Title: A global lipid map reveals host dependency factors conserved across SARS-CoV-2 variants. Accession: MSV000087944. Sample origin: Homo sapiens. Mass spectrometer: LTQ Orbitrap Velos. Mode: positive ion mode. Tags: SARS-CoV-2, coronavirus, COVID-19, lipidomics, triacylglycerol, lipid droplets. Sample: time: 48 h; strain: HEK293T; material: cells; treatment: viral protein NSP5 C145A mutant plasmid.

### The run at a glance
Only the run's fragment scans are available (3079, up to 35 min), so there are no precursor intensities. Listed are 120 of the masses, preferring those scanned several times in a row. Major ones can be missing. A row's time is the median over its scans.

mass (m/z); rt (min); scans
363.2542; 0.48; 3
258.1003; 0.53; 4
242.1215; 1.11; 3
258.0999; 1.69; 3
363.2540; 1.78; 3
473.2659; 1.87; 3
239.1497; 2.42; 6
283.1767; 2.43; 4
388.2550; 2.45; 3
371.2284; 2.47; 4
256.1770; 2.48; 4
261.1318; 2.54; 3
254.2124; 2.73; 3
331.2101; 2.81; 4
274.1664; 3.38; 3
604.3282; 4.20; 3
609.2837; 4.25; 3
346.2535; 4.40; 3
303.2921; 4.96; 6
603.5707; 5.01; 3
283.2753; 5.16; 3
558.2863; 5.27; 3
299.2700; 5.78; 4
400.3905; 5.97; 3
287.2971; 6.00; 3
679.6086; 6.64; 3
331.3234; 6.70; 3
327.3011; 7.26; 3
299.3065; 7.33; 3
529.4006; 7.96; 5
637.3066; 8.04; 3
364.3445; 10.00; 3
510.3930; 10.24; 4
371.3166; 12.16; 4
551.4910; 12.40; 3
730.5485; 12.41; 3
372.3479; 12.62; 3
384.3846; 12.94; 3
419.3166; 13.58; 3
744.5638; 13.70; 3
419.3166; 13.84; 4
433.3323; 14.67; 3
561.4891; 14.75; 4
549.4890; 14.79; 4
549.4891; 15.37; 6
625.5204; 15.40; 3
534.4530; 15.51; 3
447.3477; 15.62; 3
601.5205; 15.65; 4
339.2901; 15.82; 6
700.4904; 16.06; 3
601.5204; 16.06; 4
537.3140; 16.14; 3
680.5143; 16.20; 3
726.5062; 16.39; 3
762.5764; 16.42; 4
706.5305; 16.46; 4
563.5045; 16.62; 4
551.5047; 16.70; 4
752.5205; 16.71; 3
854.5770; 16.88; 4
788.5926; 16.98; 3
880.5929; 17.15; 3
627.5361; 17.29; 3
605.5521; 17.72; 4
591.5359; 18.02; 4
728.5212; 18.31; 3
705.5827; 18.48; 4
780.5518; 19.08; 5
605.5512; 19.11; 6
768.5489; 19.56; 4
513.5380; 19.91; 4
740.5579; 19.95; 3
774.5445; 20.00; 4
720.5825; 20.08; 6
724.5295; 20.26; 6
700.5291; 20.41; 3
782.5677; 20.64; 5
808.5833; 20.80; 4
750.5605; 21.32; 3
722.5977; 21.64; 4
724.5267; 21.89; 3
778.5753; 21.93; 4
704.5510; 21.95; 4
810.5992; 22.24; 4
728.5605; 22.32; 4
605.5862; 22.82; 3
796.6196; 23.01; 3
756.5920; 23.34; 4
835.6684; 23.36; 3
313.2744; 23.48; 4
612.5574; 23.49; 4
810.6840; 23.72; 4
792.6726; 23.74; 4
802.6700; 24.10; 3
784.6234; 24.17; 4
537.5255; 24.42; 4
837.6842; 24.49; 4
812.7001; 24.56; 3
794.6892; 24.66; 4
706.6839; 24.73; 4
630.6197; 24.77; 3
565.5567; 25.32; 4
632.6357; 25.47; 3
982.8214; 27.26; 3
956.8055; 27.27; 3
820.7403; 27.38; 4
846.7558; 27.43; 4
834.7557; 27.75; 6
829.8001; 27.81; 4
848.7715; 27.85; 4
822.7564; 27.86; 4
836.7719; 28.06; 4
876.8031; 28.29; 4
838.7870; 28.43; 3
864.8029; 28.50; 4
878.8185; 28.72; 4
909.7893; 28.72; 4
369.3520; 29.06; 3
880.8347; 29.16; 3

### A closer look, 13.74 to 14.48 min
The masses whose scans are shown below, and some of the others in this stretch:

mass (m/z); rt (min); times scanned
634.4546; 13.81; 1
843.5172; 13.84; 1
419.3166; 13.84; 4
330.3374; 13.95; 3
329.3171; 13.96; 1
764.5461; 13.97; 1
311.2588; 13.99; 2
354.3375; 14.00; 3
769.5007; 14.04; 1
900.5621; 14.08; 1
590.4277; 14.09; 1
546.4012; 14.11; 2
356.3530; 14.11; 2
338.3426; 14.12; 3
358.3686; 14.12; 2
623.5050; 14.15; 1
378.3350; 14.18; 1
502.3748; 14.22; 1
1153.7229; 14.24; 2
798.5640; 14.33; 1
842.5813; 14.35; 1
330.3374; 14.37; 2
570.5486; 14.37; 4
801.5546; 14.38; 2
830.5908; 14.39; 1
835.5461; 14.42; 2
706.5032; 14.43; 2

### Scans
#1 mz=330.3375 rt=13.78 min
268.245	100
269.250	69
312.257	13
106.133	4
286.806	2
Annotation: Tentative composition C20H44NO2+. Much of the strong signal is not assigned to this ion.

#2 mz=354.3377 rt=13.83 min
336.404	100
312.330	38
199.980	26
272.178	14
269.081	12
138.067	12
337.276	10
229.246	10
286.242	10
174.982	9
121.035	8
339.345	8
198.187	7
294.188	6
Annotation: Tentative composition C22H44NO2+. Much of the strong signal is not assigned to this ion.

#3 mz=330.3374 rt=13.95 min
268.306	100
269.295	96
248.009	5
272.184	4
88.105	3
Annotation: Composition C20H44NO2+; not identified further. Much of the strong signal is not assigned to this ion.

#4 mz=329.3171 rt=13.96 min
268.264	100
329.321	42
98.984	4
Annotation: Tentatively N,N-dimethyl-3-(tetradecanoylamino)propan-1-amine oxide, CCCCCCCCCCCCCC(=O)NCCC[N+](C)(C)[O-] or a related isomer (C19H40N2O2, [M+H]+). Estimated probability 0.57.
Peak formulas, by exact mass: 268.264 C17H34NO+ loss of C2H7NO

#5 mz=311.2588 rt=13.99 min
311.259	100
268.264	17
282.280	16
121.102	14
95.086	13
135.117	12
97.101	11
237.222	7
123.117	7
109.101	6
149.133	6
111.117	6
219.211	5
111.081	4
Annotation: Composition C19H35O3+; not identified further. Estimated probability 1.00.
Peak formulas, by exact mass: 95.086 C7H11+ | 97.101 C7H13+ | 109.101 C8H13+ | 111.081 C7H11O+ | 111.117 C8H15+ | 121.102 C9H13+ | 123.117 C9H15+ | 135.117 C10H15+ | 149.133 C11H17+ | 219.211 C16H27+ loss of C3H8O3 | 237.222 C16H29O+ loss of C3H6O2 | 311.259 C19H35O3+ (precursor)

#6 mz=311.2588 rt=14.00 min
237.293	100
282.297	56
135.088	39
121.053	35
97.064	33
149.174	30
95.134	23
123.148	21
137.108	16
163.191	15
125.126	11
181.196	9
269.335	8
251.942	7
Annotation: Composition C19H35O3+; not identified further. This scan alone may not settle the call. Much of the strong signal is not assigned to this ion.

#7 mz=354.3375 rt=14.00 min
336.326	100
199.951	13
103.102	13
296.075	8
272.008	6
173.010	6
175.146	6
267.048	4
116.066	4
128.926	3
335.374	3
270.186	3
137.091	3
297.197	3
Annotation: Composition C22H44NO2+; not identified further. Estimated probability 0.93.
Peak formulas, by exact mass: 336.326 C22H42NO+ loss of H2O

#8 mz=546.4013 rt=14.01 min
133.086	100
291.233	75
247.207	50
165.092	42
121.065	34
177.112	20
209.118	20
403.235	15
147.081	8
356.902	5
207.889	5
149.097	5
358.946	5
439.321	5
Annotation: Tentatively CCCCCCCCCc1ccc(OCCOCCOCCOCCOCCOCCOCCO)cc1 or a related isomer (C29H52O8, [M+NH4]+). Estimated probability 0.51.
Peak formulas, by exact mass: 121.065 C8H9O+ | 147.081 C10H11O+ | 149.097 C10H13O+ | 165.092 C10H13O2+ | 209.118 C12H17O3+ | 247.207 C17H27O+ | 291.233 C19H31O2+
Possible structures for C29H52O8 [M+NH4]+ (probability): 0.21 CCCCCCCCCc1ccc(OCCOCCOCCOCCOCCOCCOCCO)cc1 | 0.17 CCCCCCC(C)(C)c1ccc(OCCOCCOCCOCCOCCOCCOCCO)cc1 | 0.62 other

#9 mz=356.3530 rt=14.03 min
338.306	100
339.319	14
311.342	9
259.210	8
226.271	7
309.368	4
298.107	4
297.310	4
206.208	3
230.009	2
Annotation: Composition C22H46NO2+; not identified further. Much of the strong signal is not assigned to this ion.

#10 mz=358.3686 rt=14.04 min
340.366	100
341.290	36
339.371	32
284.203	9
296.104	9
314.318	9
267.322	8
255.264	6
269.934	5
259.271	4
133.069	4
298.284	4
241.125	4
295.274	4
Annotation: Tentative composition C22H48NO2+.

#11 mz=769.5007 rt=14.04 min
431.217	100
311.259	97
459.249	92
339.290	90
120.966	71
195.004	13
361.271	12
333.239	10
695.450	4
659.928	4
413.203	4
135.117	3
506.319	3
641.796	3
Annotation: Tentative composition C40H75NaO10P+. Estimated probability 0.69.
Peak formulas, by exact mass: 195.004 C3H9NaO6P+ | 311.259 C19H35O3+ | 339.290 C21H39O3+ | 361.271 C21H38NaO3+ | 431.217 C19H37NaO7P+ | 459.249 C21H41NaO7P+

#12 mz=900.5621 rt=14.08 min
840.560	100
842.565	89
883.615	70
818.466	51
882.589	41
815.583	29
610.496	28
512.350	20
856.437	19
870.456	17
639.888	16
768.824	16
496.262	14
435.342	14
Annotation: Tentative composition C47H83NO13P+.

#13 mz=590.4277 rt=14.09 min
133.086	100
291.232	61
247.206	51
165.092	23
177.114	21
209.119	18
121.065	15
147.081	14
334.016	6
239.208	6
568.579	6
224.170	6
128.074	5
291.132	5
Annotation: Tentatively CCCCCCCCCc1ccc(OCCOCCOCCOCCOCCOCCOCCOCCO)cc1 or a related isomer (C31H56O9, [M+NH4]+). Estimated probability 0.52.
Peak formulas, by exact mass: 121.065 C8H9O+ | 147.081 C10H11O+ | 165.092 C10H13O2+ | 247.206 C17H27O+ | 291.232 C19H31O2+
Possible structures for C31H56O9 [M+NH4]+ (probability): 0.34 CCCCCCCCCc1ccc(OCCOCCOCCOCCOCCOCCOCCOCCO)cc1 | 0.04 CCC(C)CCC(CC)c1ccc(OCCOCCOCCOCCOCCOCCOCCOCCO)cc1 | 0.04 CCCCCCC(C)(C)c1ccc(OCCOCCOCCOCCOCCOCCOCCOCCO)cc1 | 0.03 CCCCC(CCCC)c1ccc(OCCOCCOCCOCCOCCOCCOCCOCCO)cc1 | 0.55 other

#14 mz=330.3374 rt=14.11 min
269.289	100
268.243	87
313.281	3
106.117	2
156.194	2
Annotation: Tentative composition C20H44NO2+. Much of the strong signal is not assigned to this ion.

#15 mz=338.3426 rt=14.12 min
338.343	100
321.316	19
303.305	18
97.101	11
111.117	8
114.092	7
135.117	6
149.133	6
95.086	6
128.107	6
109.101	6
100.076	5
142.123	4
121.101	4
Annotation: FA 22:1 amide, C22H43NO, [M+H]+ (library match).
Peak formulas, by exact mass: 97.101 C7H13+ | 109.101 C8H13+ | 111.117 C8H15+ | 114.092 C6H12NO+ | 121.101 C9H13+ | 128.107 C7H14NO+ | 135.117 C10H15+ | 142.123 C8H16NO+ | 149.133 C11H17+ | 303.305 C22H39+ loss of H2O + NH3 | 321.316 C22H41O+ loss of NH3 | 338.343 C22H44NO+ (precursor)

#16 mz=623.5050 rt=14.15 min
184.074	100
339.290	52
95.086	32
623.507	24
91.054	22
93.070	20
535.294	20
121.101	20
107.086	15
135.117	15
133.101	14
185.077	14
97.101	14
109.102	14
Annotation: Candidate ion formulas, none certain: C41H67O4+ 0.71. Under C41H67O4+: fragments: 339.290 C21H39O3+, 135.117 C10H15+, 133.101 C10H13+, 121.101 C9H13+, 109.102 C8H13+, 107.086 C8H11+, 97.101 C7H13+, 95.086 C7H11+, 93.070 C7H9+, 91.054 C7H7+.

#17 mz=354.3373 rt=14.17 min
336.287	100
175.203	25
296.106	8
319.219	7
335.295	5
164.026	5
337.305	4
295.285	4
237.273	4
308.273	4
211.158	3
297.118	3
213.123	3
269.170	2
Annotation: Tentative composition C22H44NO2+. Much of the strong signal is not assigned to this ion.

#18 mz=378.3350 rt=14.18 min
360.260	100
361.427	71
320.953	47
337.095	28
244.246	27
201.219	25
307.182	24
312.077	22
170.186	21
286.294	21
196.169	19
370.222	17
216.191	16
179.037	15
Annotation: Tentative composition C22H45NNaO2+. This ion alone may not settle the call. Much of the strong signal is not assigned to this ion.

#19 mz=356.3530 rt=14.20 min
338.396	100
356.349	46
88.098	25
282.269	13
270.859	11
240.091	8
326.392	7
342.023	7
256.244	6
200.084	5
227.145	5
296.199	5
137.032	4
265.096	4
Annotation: Tentative composition C22H46NO2+. Much of the strong signal is not assigned to this ion.

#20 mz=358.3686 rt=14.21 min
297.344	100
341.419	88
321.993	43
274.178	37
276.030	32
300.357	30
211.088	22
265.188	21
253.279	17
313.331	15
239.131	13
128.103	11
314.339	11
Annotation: Tentative composition C22H48NO2+.

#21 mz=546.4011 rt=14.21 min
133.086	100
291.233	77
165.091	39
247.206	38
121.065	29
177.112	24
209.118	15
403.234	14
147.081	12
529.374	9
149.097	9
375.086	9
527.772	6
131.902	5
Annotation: Tentatively CCCCCCCCCc1ccc(OCCOCCOCCOCCOCCOCCOCCO)cc1 or a related isomer (C29H52O8, [M+NH4]+). Estimated probability 0.51.
Peak formulas, by exact mass: 121.065 C8H9O+ | 147.081 C10H11O+ | 149.097 C10H13O+ | 165.091 C10H13O2+ | 209.118 C12H17O3+ | 247.206 C17H27O+ | 291.233 C19H31O2+ | 403.234 C20H35O8+ | 529.374 C29H53O8+ loss of NH3
Possible structures for C29H52O8 [M+NH4]+ (probability): 0.21 CCCCCCCCCc1ccc(OCCOCCOCCOCCOCCOCCOCCO)cc1 | 0.17 CCCCCCC(C)(C)c1ccc(OCCOCCOCCOCCOCCOCCOCCO)cc1 | 0.62 other

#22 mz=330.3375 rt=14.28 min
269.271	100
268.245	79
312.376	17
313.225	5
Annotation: Composition C20H44NO2+; not identified further. Estimated probability 0.98.

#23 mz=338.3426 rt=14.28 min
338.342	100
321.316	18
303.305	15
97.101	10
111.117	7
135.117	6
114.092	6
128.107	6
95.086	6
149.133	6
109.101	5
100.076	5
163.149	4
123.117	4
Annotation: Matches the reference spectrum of FA 22:1 amide: C22H43NO, ion [M+H]+.
Peak formulas, by exact mass: 97.101 C7H13+ | 109.101 C8H13+ | 111.117 C8H15+ | 114.092 C6H12NO+ | 123.117 C9H15+ | 128.107 C7H14NO+ | 135.117 C10H15+ | 149.133 C11H17+ | 163.149 C12H19+ | 303.305 C22H39+ loss of H2O + NH3 | 321.316 C22H41O+ loss of NH3 | 338.342 C22H44NO+ (precursor)

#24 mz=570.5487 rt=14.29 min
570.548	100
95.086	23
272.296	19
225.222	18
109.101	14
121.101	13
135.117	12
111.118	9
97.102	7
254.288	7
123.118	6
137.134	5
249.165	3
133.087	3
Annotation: By mass alone: 135.117 C10H15+, 133.087 C6H13O3+, 123.118 C9H15+, 121.101 C9H13+, 111.118 C8H15+, 109.101 C8H13+, 97.102 C7H13+, 95.086 C7H11+. Candidate ion formulas, none certain: C35H72NO4+ 0.43.

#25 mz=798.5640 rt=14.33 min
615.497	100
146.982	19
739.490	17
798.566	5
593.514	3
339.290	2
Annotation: C42H82NNaO9P+; most likely C42H82NO9P as [M+Na]+. No structure assigned. Estimated probability 0.76.
Peak formulas, by exact mass: 146.982 C2H5NaO4P+ | 615.497 C37H68NaO5+ | 739.490 C39H73NaO9P+ loss of C3H9N | 798.566 C42H82NNaO9P+ (precursor)

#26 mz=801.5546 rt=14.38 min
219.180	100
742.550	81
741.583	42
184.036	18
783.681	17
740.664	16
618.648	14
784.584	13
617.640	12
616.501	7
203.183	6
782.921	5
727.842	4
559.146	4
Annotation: Tentative composition C48H73N4O6+.

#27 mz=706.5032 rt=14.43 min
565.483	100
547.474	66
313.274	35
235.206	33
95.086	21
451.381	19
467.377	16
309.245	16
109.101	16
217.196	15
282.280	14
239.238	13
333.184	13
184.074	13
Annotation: Tentative composition C37H73NO9P+. Estimated probability 0.58.
Peak formulas, by exact mass: 95.086 C7H11+ | 109.101 C8H13+ | 184.074 C5H15NO4P+ | 217.196 C16H25+ | 235.206 C16H27O+ | 239.238 C16H31O+ | 282.280 C18H36NO+ | 309.245 C22H31N+• | 313.274 C19H37O3+ | 333.184 C16H30O5P+ | 547.474 C35H63O4+ | 565.483 C35H65O5+

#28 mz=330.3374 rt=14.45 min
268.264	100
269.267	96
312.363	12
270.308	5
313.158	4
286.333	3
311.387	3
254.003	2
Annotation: Composition C20H44NO2+; not identified further. Much of the strong signal is not assigned to this ion.

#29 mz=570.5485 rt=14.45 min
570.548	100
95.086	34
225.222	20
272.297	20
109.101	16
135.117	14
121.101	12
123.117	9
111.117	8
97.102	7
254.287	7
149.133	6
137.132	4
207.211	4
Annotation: By mass alone: 149.133 C11H17+, 137.132 C10H17+, 135.117 C10H15+, 123.117 C9H15+, 121.101 C9H13+, 111.117 C8H15+, 109.101 C8H13+, 97.102 C7H13+, 95.086 C7H11+.

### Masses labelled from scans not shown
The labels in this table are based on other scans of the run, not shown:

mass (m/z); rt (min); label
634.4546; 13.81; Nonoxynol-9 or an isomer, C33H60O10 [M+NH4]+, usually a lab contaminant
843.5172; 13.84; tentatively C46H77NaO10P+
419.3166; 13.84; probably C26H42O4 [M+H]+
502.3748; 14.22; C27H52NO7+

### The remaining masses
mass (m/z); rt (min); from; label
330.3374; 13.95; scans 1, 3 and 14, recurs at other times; tentatively C20H44NO2+ (the spectrum may be mixed) (perhaps background, or a peak's tail)
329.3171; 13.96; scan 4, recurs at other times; tentatively N,N-dimethyl-3-(tetradecanoylamino)propan-1-amine oxide or an isomer, C19H40N2O2 [M+H]+, usually a lab contaminant (perhaps background, or a peak's tail)
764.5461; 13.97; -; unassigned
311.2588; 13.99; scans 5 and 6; C19H35O3+
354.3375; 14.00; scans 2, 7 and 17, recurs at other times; tentatively C22H44NO2+ (the spectrum may be mixed) (perhaps background, or a peak's tail)
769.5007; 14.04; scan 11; tentatively C40H75NaO10P+
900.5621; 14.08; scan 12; tentatively C47H83NO13P+
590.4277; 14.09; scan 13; tentatively CCCCCCCCCc1ccc(OCCOCCOCCOCCOCCOCCOCCOCCO)cc1 or an isomer, C31H56O9 [M+NH4]+, usually a lab contaminant
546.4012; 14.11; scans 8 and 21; tentatively CCCCCCCCCc1ccc(OCCOCCOCCOCCOCCOCCOCCO)cc1 or an isomer, C29H52O8 [M+NH4]+, usually a lab contaminant
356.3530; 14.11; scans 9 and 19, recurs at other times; probably C22H46NO2+ (the spectrum may be mixed) (perhaps background, or a peak's tail)
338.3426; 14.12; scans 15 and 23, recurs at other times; putatively FA 22:1 amide, C22H43NO [M+H]+, usually a lab contaminant (perhaps background, or a peak's tail)
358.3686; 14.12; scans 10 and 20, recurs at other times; tentatively C22H48NO2+ (perhaps background, or a peak's tail)
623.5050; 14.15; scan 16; unassigned
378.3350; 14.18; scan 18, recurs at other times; tentatively C22H45NNaO2+ (the spectrum may be mixed) (perhaps background, or a peak's tail)
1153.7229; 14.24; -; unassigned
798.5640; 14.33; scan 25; probably C42H82NO9P [M+Na]+
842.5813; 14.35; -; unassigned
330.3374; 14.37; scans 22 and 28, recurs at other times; C20H44NO2+ (perhaps background, or a peak's tail)
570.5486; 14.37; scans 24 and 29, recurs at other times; unassigned (perhaps background, or a peak's tail)
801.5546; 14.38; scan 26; tentatively C48H73N4O6+
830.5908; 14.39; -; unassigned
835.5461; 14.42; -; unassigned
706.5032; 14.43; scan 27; tentatively C37H73NO9P+